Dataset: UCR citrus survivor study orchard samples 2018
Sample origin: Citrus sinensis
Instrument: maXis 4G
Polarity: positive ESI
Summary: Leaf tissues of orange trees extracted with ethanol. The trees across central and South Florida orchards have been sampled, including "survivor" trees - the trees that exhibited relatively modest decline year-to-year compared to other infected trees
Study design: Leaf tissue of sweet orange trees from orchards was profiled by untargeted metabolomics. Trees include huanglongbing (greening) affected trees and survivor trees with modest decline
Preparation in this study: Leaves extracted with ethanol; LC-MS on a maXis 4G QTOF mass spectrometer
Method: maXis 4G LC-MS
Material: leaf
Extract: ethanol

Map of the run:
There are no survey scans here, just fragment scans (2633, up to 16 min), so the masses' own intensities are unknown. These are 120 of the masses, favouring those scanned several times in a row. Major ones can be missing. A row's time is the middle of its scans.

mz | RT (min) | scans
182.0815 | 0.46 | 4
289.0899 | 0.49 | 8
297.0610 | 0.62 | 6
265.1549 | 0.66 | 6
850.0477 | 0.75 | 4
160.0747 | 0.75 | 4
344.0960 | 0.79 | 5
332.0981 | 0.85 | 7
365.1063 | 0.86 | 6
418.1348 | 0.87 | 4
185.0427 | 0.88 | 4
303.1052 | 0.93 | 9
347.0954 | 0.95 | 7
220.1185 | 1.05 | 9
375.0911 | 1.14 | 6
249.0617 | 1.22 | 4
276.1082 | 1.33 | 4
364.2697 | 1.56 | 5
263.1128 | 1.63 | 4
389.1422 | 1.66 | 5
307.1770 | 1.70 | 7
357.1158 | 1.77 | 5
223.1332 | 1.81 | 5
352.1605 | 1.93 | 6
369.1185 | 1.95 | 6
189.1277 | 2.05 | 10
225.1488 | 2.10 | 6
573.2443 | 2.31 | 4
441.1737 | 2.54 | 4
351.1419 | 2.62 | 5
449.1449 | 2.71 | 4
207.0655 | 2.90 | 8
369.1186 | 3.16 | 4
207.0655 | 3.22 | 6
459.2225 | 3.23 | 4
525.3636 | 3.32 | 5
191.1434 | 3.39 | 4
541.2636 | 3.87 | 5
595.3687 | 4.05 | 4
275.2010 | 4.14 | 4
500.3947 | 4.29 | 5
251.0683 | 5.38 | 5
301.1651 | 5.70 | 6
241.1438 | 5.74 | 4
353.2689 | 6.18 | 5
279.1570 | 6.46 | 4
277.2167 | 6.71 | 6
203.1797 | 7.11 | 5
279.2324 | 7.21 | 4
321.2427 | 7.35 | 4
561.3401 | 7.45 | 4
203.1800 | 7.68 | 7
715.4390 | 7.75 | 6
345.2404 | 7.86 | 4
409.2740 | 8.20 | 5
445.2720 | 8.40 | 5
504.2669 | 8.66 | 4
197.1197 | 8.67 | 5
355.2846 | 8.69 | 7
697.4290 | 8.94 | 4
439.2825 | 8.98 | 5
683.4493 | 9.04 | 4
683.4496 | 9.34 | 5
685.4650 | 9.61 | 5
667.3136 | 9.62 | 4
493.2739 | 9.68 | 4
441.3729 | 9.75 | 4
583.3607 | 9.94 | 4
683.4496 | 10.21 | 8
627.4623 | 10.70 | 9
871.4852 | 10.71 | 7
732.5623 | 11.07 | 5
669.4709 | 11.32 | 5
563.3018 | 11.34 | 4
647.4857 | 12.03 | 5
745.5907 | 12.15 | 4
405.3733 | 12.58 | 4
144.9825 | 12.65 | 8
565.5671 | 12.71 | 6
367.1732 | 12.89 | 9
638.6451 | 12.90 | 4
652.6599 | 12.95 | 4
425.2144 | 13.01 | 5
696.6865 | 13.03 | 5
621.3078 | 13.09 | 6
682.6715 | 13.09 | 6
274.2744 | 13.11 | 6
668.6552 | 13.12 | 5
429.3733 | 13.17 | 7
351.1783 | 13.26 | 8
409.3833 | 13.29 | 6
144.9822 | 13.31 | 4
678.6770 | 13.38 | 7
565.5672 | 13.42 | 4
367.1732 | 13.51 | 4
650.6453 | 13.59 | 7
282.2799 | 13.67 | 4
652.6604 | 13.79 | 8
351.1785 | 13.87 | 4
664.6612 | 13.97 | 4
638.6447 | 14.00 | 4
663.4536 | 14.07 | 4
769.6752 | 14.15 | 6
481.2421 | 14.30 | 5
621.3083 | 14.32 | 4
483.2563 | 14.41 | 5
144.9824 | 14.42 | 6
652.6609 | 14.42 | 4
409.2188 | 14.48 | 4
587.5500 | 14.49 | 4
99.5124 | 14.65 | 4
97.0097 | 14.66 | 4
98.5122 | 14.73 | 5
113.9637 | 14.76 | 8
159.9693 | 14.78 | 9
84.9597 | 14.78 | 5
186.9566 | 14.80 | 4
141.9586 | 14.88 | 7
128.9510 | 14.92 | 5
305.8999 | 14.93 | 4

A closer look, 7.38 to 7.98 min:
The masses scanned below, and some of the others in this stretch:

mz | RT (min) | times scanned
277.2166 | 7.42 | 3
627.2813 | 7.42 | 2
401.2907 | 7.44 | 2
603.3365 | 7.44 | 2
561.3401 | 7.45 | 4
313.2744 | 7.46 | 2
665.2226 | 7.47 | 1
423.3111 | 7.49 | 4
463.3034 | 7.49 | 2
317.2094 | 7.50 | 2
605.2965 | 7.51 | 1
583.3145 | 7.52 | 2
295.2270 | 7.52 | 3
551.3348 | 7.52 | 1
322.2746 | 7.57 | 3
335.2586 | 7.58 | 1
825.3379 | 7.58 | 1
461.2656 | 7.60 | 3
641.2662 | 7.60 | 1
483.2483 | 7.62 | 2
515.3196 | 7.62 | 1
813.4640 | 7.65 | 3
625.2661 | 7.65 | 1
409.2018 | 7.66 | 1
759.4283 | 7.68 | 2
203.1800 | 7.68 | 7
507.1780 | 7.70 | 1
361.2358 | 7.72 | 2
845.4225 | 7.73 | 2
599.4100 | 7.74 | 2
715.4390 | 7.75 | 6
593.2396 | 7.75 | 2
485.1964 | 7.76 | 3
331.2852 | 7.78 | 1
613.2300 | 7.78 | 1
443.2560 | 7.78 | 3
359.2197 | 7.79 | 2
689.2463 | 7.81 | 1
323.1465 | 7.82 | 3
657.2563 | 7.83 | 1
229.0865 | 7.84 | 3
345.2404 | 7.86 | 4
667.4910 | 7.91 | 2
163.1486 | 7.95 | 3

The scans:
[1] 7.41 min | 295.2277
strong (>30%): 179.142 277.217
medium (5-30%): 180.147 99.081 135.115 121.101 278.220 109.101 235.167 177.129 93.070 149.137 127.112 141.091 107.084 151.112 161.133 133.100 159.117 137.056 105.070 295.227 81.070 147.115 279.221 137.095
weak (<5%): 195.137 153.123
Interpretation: Best ion formula, uncertain: C18H31O3+. This scan alone may not settle the call.
Peaks: 81.070: C6H9+; 93.070: C7H9+; 99.081: C6H11O+; 105.070: C8H9+; 109.101: C8H13+; 121.101: C9H13+; 127.112: C8H15O+; 141.091: C8H13O2+; 151.112: C10H15O+; 159.117: C12H15+; 161.133: C12H17+; 179.142: C12H19O+; 277.217: C18H29O2+ loss of H2O; 295.227: precursor

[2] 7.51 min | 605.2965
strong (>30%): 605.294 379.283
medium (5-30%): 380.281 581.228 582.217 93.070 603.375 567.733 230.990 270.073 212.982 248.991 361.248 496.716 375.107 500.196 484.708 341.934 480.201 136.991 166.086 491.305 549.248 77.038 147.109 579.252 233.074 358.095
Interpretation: Composition C27H50NaO11S+; not identified further. Another ion of the same compound would help confirm this.

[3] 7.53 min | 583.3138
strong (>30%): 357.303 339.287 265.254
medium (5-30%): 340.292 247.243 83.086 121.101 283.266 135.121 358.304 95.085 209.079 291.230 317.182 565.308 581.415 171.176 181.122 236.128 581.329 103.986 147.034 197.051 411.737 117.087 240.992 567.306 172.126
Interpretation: Composition C27H51O11S+; not identified further. This scan alone may not settle the call.

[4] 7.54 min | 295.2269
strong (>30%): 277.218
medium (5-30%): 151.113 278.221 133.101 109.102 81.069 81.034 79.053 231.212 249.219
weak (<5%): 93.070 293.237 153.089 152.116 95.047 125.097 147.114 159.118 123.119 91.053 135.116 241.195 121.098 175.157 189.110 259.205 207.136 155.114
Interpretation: Composition C18H31O3+; not identified further.

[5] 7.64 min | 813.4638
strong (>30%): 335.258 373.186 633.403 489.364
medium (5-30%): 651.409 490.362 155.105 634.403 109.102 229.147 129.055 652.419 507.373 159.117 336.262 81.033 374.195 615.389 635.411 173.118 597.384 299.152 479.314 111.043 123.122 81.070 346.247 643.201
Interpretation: Best ion formula, uncertain: C42H69O15+. This scan alone may not settle the call.
Peaks: 81.033: C5H5O+; 81.070: C6H9+; 111.043: C6H7O2+; 129.055: C6H9O3+; 159.117: C12H15+; 335.258: C21H35O3+; 373.186: C18H29O8+; 374.195: C18H30O8+•; 597.384: C29H57O12+; 615.389: C36H55O8+; 633.403: C36H57O9+; 651.409: C36H59O10+; 652.419: C36H60O10+•

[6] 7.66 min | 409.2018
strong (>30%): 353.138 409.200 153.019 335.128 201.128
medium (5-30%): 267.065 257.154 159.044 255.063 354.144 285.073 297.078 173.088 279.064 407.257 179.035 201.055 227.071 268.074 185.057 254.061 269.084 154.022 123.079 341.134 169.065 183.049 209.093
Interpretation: Likely formula C25H28O5 ([M+H]+, ion C25H29O5+).
Peaks: 153.019: C7H5O4+; 159.044: C10H7O2+; 169.065: C12H9O+; 179.035: C9H7O4+; 201.055: C12H9O3+; 201.128: C14H17O+; 227.071: C14H11O3+; 257.154: C17H21O2+; 267.065: C16H11O4+; 335.128: C21H19O4+ loss of C4H10O; 353.138: C21H21O5+ loss of C4H8; 409.200: precursor
Structure candidates for C25H28O5 [M+H]+, most likely first: Abyssinone V, CC(C)=CCc1cc(C2CC(=O)c3c(O)cc(O)cc3O2)cc(CC=C(C)C)c1O 0.36; CC(C)=CCc1cc(C2CC(=O)c3c(O)cc(O)cc3O2)cc2c1OC(C)(C)CC2 0.05; something else 0.59

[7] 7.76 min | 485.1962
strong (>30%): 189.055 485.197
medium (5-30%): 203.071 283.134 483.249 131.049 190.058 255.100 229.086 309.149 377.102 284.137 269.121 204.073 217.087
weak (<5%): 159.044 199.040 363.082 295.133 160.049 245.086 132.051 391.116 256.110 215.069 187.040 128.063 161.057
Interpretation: Likely formula C30H28O6 ([M+H]+, ion C30H29O6+). Likely class: Coumarins and derivatives.
Peaks: 131.049: C9H7O+; 159.044: C10H7O2+; 189.055: C11H9O3+; 199.040: C12H7O3+; 203.071: C12H11O3+; 217.087: C13H13O3+; 229.086: C14H13O3+; 283.134: C18H19O3+; 309.149: C20H21O3+; 377.102: C22H17O6+; 485.197: precursor
Structure candidates for C30H28O6 [M+H]+, most likely first: COc1ccc2ccc(=O)oc2c1C=CC1(C)CCC(C)=CC1c1c(OC)ccc2ccc(=O)oc12 0.06; Thamnosin, COc1cc2oc(=O)ccc2cc1C=CC1(C)CCC(C)=CC1c1cc2ccc(=O)oc2cc1OC 0.06; C=C(C)C1C(c2c(OC)ccc3ccc(=O)oc23)C=C(C)CC1c1c(OC)ccc2ccc(=O)oc12 0.05; C=C(C)C1C(c2cc3ccc(=O)oc3cc2OC)C=C(C)CC1c1cc2ccc(=O)oc2cc1OC 0.03; something else 0.80

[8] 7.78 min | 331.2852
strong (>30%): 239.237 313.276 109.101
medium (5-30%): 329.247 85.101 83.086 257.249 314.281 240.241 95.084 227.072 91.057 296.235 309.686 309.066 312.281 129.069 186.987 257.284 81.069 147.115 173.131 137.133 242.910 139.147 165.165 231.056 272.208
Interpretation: Tentatively the lipid MG 16:0 (C19H38O4, [M+H]+).

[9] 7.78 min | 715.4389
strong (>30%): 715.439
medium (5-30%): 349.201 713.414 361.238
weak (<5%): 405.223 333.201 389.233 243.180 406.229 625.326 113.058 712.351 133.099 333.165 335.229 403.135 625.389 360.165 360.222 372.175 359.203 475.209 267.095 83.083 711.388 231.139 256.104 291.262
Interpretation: Best ion formula, uncertain: C39H64NaO10+. This scan alone may not settle the call.

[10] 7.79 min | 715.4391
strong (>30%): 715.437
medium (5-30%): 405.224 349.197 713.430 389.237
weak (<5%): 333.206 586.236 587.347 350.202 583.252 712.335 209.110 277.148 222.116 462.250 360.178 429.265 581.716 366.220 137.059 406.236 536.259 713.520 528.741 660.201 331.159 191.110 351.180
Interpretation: Best ion formula, uncertain: C39H64NaO10+.

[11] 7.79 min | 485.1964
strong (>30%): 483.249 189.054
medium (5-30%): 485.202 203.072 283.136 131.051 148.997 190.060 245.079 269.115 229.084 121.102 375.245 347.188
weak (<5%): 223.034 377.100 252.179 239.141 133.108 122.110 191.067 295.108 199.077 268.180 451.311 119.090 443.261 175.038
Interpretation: Composition C30H29O6+; not identified further. This scan alone may not settle the call. Much of the strong signal is not assigned to this ion.

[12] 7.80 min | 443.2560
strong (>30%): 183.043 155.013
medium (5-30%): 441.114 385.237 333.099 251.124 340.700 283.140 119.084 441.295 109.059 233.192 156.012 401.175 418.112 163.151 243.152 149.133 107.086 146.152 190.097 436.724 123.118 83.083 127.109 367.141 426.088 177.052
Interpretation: Fragments with one fitting formula: 149.133 C11H17+, 107.086 C8H11+.

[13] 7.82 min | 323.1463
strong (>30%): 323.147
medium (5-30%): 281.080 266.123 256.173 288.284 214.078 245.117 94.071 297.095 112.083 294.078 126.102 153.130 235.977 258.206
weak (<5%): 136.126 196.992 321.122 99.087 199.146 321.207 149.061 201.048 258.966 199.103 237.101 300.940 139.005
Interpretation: Not annotated.

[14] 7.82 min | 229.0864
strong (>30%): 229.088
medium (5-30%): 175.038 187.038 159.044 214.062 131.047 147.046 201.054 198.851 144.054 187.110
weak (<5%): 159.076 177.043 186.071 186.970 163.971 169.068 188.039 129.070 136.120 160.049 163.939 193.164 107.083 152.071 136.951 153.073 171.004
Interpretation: Composition C14H13O3+; not identified further.

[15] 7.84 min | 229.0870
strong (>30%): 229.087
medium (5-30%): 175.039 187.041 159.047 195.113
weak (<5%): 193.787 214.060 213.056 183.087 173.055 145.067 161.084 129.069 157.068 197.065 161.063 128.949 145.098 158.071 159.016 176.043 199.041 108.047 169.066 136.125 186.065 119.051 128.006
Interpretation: Best ion formula, uncertain: C14H13O3+.

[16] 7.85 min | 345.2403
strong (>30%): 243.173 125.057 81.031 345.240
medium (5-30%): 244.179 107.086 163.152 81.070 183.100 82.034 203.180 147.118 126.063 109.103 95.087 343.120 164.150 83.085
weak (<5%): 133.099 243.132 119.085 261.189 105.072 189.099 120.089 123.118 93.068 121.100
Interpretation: Likely formula C20H34O3 ([M+Na]+, ion C20H34NaO3+).
Peaks: 81.031: C3H6NaO+; 81.070: C6H9+; 83.085: C6H11+; 107.086: C8H11+; 119.085: C9H11+; 125.057: C5H10NaO2+; 147.118: C11H15+; 183.100: C8H16NaO3+; 203.180: C15H23+; 345.240: precursor
Structure candidates for C20H34O3 [M+Na]+, most likely first: CC(C)CC(=O)OC1CC2(C)OC(C)(C)C1CC1C(C)CCC12 0.11; CC1=CCC2(C)CCC(O)(C(C)C)C2C(OC(=O)CC(C)C)C1 0.05; CCC(C)C(=O)OC(C)(C)C12CC3CC(C1)C(C(C)(C)O)(C3)C2 0.04; something else 0.80

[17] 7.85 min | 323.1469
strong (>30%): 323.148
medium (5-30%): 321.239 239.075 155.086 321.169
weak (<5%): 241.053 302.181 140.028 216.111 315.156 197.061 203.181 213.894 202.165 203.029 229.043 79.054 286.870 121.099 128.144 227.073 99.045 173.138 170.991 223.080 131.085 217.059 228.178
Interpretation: Fragments with one fitting formula: 155.086 C12H11+, 131.085 C10H11+, 128.144 C8H18N+, 99.045 C5H7O2+, 79.054 C6H7+.

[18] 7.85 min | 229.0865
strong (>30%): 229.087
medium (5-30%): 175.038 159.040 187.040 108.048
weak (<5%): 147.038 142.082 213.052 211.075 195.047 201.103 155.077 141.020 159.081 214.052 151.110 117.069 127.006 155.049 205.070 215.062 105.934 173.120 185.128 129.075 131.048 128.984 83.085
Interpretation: Best ion formula, uncertain: C14H13O3+.

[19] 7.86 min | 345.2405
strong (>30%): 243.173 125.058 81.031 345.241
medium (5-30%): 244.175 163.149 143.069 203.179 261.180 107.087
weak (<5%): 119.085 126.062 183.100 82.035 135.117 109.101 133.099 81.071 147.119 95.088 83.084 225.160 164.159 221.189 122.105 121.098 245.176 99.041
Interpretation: Likely formula C20H34O3 ([M+Na]+, ion C20H34NaO3+).
Peaks: 81.031: C3H6NaO+; 119.085: C9H11+; 125.058: C5H10NaO2+; 143.069: C5H12NaO3+; 183.100: C8H16NaO3+; 203.179: C15H23+; 243.173: C15H24NaO+; 345.241: precursor
Structure candidates for C20H34O3 [M+Na]+, most likely first: CC(C)CC(=O)OC1CC2(C)OC(C)(C)C1CC1C(C)CCC12 0.11; CC1=CCC2(C)CCC(O)(C(C)C)C2C(OC(=O)CC(C)C)C1 0.05; CCC(C)C(=O)OC(C)(C)C12CC3CC(C1)C(C(C)(C)O)(C3)C2 0.04; something else 0.80

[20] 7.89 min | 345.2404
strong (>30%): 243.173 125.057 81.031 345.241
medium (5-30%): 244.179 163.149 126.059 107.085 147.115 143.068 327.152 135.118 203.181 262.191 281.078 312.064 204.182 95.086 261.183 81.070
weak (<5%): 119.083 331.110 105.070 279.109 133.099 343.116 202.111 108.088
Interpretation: Likely formula C20H34O3 ([M+Na]+, ion C20H34NaO3+).
Peaks: 81.031: C3H6NaO+; 81.070: C6H9+; 95.086: C7H11+; 105.070: C8H9+; 107.085: C8H11+; 125.057: C5H10NaO2+; 135.118: C10H15+; 143.068: C5H12NaO3+; 163.149: C12H19+; 243.173: C15H24NaO+; 261.183: C15H26NaO2+ loss of C5H8O; 345.241: precursor
Structure candidates for C20H34O3 [M+Na]+, most likely first: CC(C)CC(=O)OC1CC2(C)OC(C)(C)C1CC1C(C)CCC12 0.11; CC1=CCC2(C)CCC(O)(C(C)C)C2C(OC(=O)CC(C)C)C1 0.05; CCC(C)C(=O)OC(C)(C)C12CC3CC(C1)C(C(C)(C)O)(C3)C2 0.04; something else 0.80

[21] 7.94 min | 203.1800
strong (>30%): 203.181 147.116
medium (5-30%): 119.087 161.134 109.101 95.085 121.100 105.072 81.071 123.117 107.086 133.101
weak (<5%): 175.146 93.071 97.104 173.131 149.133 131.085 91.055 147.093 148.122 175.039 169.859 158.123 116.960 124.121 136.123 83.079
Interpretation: Likely formula C15H24O ([M+H-H2O]+, ion C15H23+). This scan alone may not settle the call.
Peaks: 81.071: C6H9+; 91.055: C7H7+; 95.085: C7H11+; 107.086: C8H11+ loss of C7H12; 109.101: C8H13+ loss of C7H10; 123.117: C9H15+ loss of C6H8; 131.085: C10H11+ loss of C5H12; 133.101: C10H13+ loss of C5H10; 147.116: C11H15+ loss of C4H8; 149.133: C11H17+ loss of C4H6; 203.181: precursor
Structure candidates for C15H24O [M+H-H2O]+, most likely first: CC1=C2C=C(C(C)C)CCC2(C)C(O)CC1 0.15; CC(C)C1=CC2=C(CCC2(C)O)C(C)CC1 0.10; something else 0.75

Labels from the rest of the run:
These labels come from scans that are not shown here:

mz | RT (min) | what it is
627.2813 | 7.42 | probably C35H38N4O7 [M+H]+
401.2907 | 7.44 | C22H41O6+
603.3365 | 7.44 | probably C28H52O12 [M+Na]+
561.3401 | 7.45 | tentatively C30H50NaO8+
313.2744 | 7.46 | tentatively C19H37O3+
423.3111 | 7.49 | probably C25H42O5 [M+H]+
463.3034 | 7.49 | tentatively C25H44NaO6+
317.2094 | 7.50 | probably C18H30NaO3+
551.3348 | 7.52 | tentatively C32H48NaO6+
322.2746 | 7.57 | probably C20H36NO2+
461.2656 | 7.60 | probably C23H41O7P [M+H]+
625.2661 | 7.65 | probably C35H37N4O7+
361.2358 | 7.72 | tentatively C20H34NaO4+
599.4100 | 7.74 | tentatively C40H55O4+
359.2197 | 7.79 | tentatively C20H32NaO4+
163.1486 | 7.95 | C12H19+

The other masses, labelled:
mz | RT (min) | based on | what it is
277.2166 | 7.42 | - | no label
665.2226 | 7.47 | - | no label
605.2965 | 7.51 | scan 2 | probably C27H50NaO11S+
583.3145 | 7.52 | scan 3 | probably C27H51O11S+
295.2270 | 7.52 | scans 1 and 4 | tentatively C18H31O3+
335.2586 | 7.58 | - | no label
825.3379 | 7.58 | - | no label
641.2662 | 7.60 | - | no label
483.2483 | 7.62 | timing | probably [M+Na]+ of the molecule that gives 461.2656 (C23H41O7P)
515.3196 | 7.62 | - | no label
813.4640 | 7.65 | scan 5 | tentatively C42H69O15+
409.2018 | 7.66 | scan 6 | probably C25H28O5 [M+H]+
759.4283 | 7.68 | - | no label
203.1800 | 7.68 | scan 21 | probably C15H24O [M+H-H2O]+
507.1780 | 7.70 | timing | probably [M+Na]+ of the molecule that gives 485.1964 (C30H28O6)
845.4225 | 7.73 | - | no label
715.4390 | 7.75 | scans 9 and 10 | tentatively C39H64NaO10+
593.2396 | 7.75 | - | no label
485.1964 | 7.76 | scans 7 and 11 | probably C30H28O6 [M+H]+
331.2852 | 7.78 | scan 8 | tentatively MG 16:0, C19H38O4 [M+H]+
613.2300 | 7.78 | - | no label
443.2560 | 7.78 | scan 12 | no label
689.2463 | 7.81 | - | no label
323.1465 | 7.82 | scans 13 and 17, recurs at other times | no label (perhaps background, or a peak's tail)
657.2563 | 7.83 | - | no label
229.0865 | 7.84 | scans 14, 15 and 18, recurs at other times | probably C14H13O3+ (perhaps background, or a peak's tail)
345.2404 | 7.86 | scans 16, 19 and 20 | probably C20H34O3 [M+Na]+
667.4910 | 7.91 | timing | probably [2M+Na]+ of the molecule that gives 345.2404 (C20H34O3)

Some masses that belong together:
- At 7.60 min, 2 masses probably come from one molecule, C23H41O7P: 461.2656 [M+H]+ and 483.2483 [M+Na]+.
- At 7.76 min, 2 masses probably come from one molecule, C30H28O6: 485.1964 [M+H]+ and 507.1780 [M+Na]+.
- At 7.86 min, 2 masses probably come from one molecule, C20H34O3: 345.2404 [M+Na]+ and 667.4910 [2M+Na]+.